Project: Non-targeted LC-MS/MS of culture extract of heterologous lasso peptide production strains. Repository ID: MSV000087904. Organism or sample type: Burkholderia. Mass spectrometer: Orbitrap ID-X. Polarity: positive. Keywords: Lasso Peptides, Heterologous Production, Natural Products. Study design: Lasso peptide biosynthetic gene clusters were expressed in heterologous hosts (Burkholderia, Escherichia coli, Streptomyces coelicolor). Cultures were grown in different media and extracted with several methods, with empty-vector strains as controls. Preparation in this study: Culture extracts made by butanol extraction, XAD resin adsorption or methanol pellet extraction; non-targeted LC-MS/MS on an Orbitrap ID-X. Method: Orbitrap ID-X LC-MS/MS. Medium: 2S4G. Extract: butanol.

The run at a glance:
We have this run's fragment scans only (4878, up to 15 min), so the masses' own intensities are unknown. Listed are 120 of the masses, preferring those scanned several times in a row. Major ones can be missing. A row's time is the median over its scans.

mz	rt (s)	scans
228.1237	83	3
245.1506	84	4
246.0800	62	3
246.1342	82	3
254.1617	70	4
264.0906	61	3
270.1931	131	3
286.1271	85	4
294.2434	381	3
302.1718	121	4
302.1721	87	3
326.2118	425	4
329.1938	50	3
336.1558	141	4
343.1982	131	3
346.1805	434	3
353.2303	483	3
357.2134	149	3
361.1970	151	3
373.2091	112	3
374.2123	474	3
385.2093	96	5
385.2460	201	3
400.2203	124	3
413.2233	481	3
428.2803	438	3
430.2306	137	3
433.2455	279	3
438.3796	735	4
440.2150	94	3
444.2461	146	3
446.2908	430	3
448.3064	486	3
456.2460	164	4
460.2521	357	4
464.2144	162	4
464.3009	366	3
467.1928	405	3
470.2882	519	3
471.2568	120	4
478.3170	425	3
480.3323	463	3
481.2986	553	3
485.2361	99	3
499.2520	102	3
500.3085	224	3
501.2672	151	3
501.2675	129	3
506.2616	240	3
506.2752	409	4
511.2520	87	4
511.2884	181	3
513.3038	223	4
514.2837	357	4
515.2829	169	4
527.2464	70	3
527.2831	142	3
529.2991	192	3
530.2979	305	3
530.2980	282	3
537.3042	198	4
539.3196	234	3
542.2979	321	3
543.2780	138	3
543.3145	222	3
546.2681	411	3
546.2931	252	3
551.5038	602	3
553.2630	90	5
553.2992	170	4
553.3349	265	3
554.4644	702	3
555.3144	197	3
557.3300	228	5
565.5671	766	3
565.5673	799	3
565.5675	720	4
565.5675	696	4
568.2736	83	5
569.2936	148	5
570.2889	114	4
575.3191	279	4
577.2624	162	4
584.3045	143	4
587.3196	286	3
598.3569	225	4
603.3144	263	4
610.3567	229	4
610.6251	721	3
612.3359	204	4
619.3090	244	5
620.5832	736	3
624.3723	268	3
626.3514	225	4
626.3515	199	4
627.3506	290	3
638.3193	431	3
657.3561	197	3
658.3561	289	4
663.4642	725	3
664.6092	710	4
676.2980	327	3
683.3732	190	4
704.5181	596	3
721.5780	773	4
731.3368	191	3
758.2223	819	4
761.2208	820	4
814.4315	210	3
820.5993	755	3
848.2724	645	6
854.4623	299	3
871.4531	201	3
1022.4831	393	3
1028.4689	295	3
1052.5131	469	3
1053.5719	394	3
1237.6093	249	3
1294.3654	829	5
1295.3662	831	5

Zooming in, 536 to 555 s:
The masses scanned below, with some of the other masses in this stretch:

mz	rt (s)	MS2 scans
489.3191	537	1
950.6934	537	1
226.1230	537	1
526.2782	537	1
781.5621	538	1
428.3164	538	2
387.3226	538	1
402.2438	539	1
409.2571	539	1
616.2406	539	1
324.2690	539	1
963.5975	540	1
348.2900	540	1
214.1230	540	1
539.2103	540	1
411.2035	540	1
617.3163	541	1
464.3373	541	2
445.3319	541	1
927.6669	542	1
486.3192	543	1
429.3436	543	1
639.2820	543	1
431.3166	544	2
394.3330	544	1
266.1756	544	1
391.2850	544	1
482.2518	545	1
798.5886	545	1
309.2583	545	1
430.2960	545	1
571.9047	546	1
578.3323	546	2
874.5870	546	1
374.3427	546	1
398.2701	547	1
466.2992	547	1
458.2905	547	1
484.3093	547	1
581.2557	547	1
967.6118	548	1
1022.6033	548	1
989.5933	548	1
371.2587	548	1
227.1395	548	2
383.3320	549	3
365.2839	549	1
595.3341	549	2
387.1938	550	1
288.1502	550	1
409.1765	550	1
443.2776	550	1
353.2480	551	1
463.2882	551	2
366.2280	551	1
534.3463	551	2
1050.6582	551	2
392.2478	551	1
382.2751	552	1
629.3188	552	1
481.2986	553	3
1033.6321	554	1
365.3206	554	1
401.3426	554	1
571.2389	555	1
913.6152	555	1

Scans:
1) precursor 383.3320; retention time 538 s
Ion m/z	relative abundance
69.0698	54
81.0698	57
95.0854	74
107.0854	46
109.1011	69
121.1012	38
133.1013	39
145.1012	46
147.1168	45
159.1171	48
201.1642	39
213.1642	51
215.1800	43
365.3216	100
Assigned product ions: 365.3216 C27H41+, 95.0854 C7H11+. Level 4: C27H43O+.

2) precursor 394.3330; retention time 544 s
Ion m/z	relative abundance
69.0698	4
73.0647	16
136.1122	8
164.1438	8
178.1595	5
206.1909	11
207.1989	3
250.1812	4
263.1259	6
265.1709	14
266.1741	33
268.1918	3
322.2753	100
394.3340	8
Assigned product ions: 322.2753 C20H36NO2+, 266.1741 C15H24NO3+, 206.1909 C14H24N+, 164.1438 C11H18N+, 136.1122 C9H14N+, 73.0647 C4H9O+. Tentative composition C24H44NO3+.

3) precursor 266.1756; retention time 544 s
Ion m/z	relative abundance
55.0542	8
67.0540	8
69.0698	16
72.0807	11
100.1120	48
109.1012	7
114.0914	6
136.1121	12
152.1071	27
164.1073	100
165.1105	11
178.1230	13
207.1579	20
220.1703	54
Assigned ions: 220.1703 C14H22NO+, 164.1073 C10H14NO+, 100.1120 C6H14N+. Composition C15H24NO3+; not identified further.

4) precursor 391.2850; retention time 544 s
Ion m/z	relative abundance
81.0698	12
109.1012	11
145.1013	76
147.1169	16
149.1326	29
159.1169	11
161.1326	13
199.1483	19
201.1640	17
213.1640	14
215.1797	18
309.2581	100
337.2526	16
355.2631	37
C24H38O4, seen as [M+H]+. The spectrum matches 12-Ketolithocholic acid, C(CC(=O)O)C(C)C1CCC2C3CCC4CC(O)CCC4(C)C3CC(=O)C12C (MSI level 2). Belongs to Lipids and lipid-like molecules / Steroids and steroid derivatives.

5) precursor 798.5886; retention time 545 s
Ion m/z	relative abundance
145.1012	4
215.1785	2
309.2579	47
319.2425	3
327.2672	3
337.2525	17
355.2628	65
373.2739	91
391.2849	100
Comes out with scan 4, and together they fit one molecule, C24H38O4, as [M+H]+ there and [2M+NH4]+ here. Tentatively 12-Ketolithocholic acid, CC(CCC(=O)O)C1CCC2C3CCC4CC(O)CCC4(C)C3CC(=O)C12C (C24H38O4, [2M+NH4]+). Class: Steroids and steroid derivatives. This ion alone may not settle the call.

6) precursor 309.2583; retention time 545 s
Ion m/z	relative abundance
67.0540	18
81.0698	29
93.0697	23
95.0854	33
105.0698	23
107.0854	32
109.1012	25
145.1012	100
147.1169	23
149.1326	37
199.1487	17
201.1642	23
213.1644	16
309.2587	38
Fragment formulas: 149.1326 C11H17+, 145.1012 C11H13+, 95.0854 C7H11+. Tentative composition C23H33+. Possibly formed in the source.

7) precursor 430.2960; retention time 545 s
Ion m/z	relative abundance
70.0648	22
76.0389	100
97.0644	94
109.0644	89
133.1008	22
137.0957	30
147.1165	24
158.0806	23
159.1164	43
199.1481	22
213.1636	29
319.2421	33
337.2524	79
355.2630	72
Peaks explained: 97.0644 C6H9O+, 76.0389 C2H6NO2+. Composition C26H40NO4+; not identified further. Class: Steroids and steroid derivatives.

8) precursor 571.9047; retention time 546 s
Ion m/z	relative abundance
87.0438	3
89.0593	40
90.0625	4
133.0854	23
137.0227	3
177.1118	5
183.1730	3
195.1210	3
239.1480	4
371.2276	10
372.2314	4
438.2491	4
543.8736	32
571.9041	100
Mass differences fit C2H4 to 543.8736. Low-mass fragments fit 89.0593 C4H9O2+, 87.0438 C4H7O2+.

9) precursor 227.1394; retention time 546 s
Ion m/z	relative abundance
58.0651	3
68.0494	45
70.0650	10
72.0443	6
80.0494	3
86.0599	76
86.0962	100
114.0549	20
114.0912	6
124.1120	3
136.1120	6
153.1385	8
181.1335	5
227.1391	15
Assigned product ions: 153.1385 C9H17N2+, 114.0549 C5H8NO2+, 86.0962 C5H12N+, 86.0599 C4H8NO+, 70.0650 C4H8N+, 68.0494 C4H6N+. [M+H]+, C11H18N2O3, CC(C)CC1NC(=O)C2CC(O)CN2C1=O, cyclo(L-Leu-L-4-Hyp) [level 2] A positional isomer or stereoisomer could give the same spectrum.

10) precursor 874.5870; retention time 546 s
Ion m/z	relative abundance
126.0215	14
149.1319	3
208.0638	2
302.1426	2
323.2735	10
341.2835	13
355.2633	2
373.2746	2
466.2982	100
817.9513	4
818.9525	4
Peaks explained: 466.2982 C26H44NO4S+, 126.0215 C2H8NO3S+. Ion C50H84NO9S+, likely [M+H]+ of C50H83NO9S; structure open.

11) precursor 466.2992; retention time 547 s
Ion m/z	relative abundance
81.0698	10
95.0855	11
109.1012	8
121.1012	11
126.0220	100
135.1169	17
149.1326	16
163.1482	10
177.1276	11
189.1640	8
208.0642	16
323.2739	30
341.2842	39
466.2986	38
Peaks explained: 341.2842 C24H37O+, 126.0220 C2H8NO3S+. Composition C26H44NO4S+; not identified further. Class: Steroids and steroid derivatives.

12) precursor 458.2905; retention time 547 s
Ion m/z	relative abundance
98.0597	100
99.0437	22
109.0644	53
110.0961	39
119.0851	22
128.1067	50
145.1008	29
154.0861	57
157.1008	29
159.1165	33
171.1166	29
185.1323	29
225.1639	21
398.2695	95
Fragment formulas: 398.2695 C25H36NO3+, 154.0861 C8H12NO2+, 109.0644 C7H9O+, 98.0597 C5H8NO+. Composition C27H40NO5+; not identified further.

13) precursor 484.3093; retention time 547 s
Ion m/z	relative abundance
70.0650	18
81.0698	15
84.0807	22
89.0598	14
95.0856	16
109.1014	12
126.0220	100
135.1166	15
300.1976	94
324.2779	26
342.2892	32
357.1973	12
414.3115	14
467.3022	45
Assigned ions: 126.0220 C2H8NO3S+, 84.0807 C5H10N+. Likely Taurolithocholic acid, CC(CCC(=O)NCCS(=O)(=O)O)C1CCC2C3CCC4CC(O)CCC4(C)C3CCC12C or a close isomer (C26H45NO5S, [M+H]+).

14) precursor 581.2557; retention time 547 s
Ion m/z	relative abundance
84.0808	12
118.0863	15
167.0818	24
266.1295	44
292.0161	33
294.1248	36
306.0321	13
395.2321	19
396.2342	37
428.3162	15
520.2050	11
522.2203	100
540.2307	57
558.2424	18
Formula candidates: C27H42N4O6PS+, score 0.14. Low-mass fragments fit 167.0818 C8H11N2O2+, 118.0863 C5H12NO2+, 84.0808 C5H10N+.

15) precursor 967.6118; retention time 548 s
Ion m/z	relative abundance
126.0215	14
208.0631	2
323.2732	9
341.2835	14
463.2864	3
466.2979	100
Assigned ions: 466.2979 C26H44NO4S+, 126.0215 C2H8NO3S+. Composition C52H91N2O10S2+; not identified further. Class: Steroids and steroid derivatives.

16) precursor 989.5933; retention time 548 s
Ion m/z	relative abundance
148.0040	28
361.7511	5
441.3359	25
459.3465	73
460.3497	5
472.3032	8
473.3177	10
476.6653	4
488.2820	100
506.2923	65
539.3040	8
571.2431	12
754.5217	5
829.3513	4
Appears at about the same time as scan 13, and the two masses fit one molecule, C26H45NO5S, as [M+H]+ there and [2M+Na]+ here. So this ion is probably C52H90N2NaO10S2+.

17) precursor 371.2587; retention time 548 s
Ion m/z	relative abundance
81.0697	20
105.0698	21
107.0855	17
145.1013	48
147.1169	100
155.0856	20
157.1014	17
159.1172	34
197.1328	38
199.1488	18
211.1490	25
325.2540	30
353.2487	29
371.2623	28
Peaks explained: 197.1328 C15H17+, 159.1172 C12H15+, 147.1169 C11H15+, 145.1013 C11H13+. Composition C24H35O3+; not identified further. Class: Steroids and steroid derivatives.

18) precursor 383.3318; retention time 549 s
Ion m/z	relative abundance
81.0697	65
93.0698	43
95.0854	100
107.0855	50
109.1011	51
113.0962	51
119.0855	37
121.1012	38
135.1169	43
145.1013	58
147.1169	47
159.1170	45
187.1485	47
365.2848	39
Assigned ions: 145.1013 C11H13+, 95.0854 C7H11+, 81.0697 C6H9+. Composition C27H43O+; not identified further.

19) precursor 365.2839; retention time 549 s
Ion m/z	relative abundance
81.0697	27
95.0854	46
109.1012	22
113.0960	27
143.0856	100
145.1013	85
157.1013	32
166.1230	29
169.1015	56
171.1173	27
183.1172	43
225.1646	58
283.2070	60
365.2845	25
Assigned product ions: 283.2070 C20H27O+, 225.1646 C17H21+, 169.1015 C13H13+, 145.1013 C11H13+, 143.0856 C11H11+, 95.0854 C7H11+. Composition C26H37O+; not identified further.

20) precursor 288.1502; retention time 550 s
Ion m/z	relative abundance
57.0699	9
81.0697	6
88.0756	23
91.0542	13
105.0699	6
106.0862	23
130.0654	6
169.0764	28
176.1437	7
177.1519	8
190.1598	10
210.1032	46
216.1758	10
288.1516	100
Mass differences fit C6H6 to 210.1032. Low-mass fragments fit 130.0654 C9H8N+, 105.0699 C8H9+, 91.0542 C7H7+, 88.0756 C4H10NO+, 57.0699 C4H9+.

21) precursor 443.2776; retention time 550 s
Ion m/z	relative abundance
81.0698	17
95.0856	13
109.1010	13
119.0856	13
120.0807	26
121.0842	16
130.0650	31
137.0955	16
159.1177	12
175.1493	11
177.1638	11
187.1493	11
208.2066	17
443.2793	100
Low-mass fragments fit 130.0650 C9H8N+, 120.0807 C8H10N+, 109.1010 C8H13+, 95.0856 C7H11+, 81.0698 C6H9+.

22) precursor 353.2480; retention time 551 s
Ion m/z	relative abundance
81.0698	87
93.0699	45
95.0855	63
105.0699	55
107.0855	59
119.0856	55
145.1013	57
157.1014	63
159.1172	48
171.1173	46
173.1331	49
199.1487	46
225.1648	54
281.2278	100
Fragment formulas: 281.2278 C21H29+, 81.0698 C6H9+. Composition C24H33O2+; not identified further.

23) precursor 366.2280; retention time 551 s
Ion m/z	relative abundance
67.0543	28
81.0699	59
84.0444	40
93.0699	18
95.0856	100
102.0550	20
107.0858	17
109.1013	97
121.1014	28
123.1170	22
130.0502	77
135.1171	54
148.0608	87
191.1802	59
Peaks explained: 148.0608 C5H10NO4+, 109.1013 C8H13+, 95.0856 C7H11+. Level 3: related to FA 16:3 amide of glutamic acid, with -CH2 (-14.0157 Da). So [M+H]+ of C20H31NO5. The formula is firmer than the structure.

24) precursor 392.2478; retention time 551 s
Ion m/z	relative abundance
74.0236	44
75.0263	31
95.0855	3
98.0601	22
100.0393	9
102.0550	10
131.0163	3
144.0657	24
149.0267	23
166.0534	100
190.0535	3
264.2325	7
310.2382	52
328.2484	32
Assigned product ions: 328.2484 C18H34NO4+, 310.2382 C18H32NO3+, 166.0534 C5H12NO3S+, 144.0657 C6H10NO3+, 75.0263 C3H7S+, 74.0236 C2H4NO2+. Ion C19H38NO5S+, likely [M+H]+ of C19H37NO5S; structure open.
Ranked candidates for C19H37NO5S [M+H]+: CCCCCCCCCCCC(O)CC(=O)NC(CCS(C)=O)C(=O)O (in silico): 0.21; none of these: 0.79

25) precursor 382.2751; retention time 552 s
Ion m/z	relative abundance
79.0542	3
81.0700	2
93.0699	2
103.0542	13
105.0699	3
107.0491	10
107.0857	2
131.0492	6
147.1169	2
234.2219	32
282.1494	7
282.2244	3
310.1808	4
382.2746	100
Fragment formulas: 234.2219 C16H28N+, 103.0542 C8H7+. Composition C25H36NO2+; not identified further.

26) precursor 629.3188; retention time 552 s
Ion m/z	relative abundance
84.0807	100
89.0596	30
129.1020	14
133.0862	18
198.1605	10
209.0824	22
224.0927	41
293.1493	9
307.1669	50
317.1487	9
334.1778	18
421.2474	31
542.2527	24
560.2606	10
Low-mass fragments fit 133.0862 C6H13O3+, 129.1020 C6H13N2O+, 89.0596 C4H9O2+, 84.0807 C5H10N+.

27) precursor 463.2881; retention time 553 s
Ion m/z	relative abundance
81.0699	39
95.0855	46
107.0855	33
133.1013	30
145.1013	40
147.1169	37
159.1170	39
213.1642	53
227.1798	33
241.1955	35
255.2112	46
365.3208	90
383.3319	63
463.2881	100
Fragment formulas: 383.3319 C27H43O+, 365.3208 C27H41+, 255.2112 C19H27+, 213.1642 C16H21+, 145.1013 C11H13+, 95.0855 C7H11+. Ion C27H43O4S+, likely [M+H-2H2O]+ of C27H46O6S; structure open. Class: Steroids and steroid derivatives.

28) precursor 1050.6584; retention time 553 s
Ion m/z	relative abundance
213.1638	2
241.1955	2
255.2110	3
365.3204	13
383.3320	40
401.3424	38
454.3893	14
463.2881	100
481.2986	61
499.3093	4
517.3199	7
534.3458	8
Ion C54H100NO14S2+, likely [2M+NH4]+ of C27H48O7S; structure open. Class: Steroids and steroid derivatives. This ion alone may not settle the call.

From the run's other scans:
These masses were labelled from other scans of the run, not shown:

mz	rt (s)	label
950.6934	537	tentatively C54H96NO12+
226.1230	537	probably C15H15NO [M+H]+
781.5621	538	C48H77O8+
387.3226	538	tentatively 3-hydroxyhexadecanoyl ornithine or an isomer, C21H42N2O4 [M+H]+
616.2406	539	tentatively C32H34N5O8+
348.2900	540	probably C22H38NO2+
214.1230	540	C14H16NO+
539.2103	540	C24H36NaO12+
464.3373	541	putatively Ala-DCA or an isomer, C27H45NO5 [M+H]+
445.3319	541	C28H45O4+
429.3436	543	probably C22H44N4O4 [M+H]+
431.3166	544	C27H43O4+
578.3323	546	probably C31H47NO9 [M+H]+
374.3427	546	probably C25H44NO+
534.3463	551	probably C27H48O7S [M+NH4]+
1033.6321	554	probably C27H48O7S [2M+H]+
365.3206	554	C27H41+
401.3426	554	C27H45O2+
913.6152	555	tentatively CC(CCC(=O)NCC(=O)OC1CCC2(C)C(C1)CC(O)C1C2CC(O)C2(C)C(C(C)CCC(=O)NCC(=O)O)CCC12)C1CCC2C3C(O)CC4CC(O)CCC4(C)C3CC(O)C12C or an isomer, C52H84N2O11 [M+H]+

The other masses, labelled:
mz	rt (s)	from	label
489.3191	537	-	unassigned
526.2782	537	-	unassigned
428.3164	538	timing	probably [M+H-2H2O]+ of the molecule that gives 464.3373 (putatively Ala-DCA or an isomer)
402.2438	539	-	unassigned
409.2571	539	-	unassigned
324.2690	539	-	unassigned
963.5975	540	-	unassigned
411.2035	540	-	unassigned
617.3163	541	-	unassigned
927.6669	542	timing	probably [2M+H]+ of the molecule that gives 464.3373 (putatively Ala-DCA or an isomer)
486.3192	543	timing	probably [M+Na]+ of the molecule that gives 464.3373 (putatively Ala-DCA or an isomer)
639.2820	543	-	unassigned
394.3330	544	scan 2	tentatively C24H44NO3+
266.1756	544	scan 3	C15H24NO3+
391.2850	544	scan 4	putatively 12-Ketolithocholic acid, C24H38O4 [M+H]+
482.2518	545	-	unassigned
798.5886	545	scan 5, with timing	probably [2M+NH4]+ of the molecule that gives 391.2850 (putatively 12-Ketolithocholic acid)
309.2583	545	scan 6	tentatively C23H33+
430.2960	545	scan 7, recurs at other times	C26H40NO4+ (perhaps background, or a peak's tail)
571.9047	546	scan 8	unassigned
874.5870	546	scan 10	probably C50H83NO9S [M+H]+
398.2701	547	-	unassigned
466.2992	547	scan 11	C26H44NO4S+
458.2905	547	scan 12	C27H40NO5+
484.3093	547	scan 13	likely Taurolithocholic acid or an isomer, C26H45NO5S [M+H]+
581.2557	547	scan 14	unassigned
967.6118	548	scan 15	C52H91N2O10S2+
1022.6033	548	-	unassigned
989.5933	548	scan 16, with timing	probably [2M+Na]+ of the molecule that gives 484.3093 (likely Taurolithocholic acid or an isomer)
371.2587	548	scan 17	C24H35O3+
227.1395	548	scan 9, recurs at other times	putatively cyclo(L-Leu-L-4-Hyp) or an isomer, C11H18N2O3 [M+H]+ (perhaps background, or a peak's tail)
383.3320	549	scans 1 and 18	C27H43O+
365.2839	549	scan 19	C26H37O+
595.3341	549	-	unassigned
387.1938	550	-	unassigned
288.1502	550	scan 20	unassigned
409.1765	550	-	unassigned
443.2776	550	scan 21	unassigned
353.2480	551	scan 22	C24H33O2+
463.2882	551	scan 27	probably C27H46O6S [M+H-2H2O]+
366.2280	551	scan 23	probably C20H31NO5 [M+H]+
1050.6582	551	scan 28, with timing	probably [2M+NH4]+ of the molecule that gives 534.3463 (C27H48O7S)
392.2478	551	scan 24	probably C19H37NO5S [M+H]+
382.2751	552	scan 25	C25H36NO2+
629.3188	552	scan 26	unassigned
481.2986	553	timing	probably [M+H-2H2O]+ of the molecule that gives 534.3463 (C27H48O7S)
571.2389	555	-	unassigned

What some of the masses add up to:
- At 541 s, 4 masses probably come from one molecule, putatively Ala-DCA or an isomer (C27H45NO5): 464.3373 [M+H]+, 486.3192 [M+Na]+, 428.3164 [M+H-2H2O]+ and 927.6669 [2M+H]+.
- At 544 s, 2 masses probably come from one molecule, putatively 12-Ketolithocholic acid (C24H38O4): 391.2850 [M+H]+ and 798.5886 [2M+NH4]+.
- At 547 s, 2 masses probably come from one molecule, likely Taurolithocholic acid or an isomer (C26H45NO5S): 484.3093 [M+H]+ and 989.5933 [2M+Na]+.
- At 551 s, 3 masses probably come from one molecule, C27H48O7S: 534.3463 [M+NH4]+, 481.2986 [M+H-2H2O]+ and 1050.6582 [2M+NH4]+.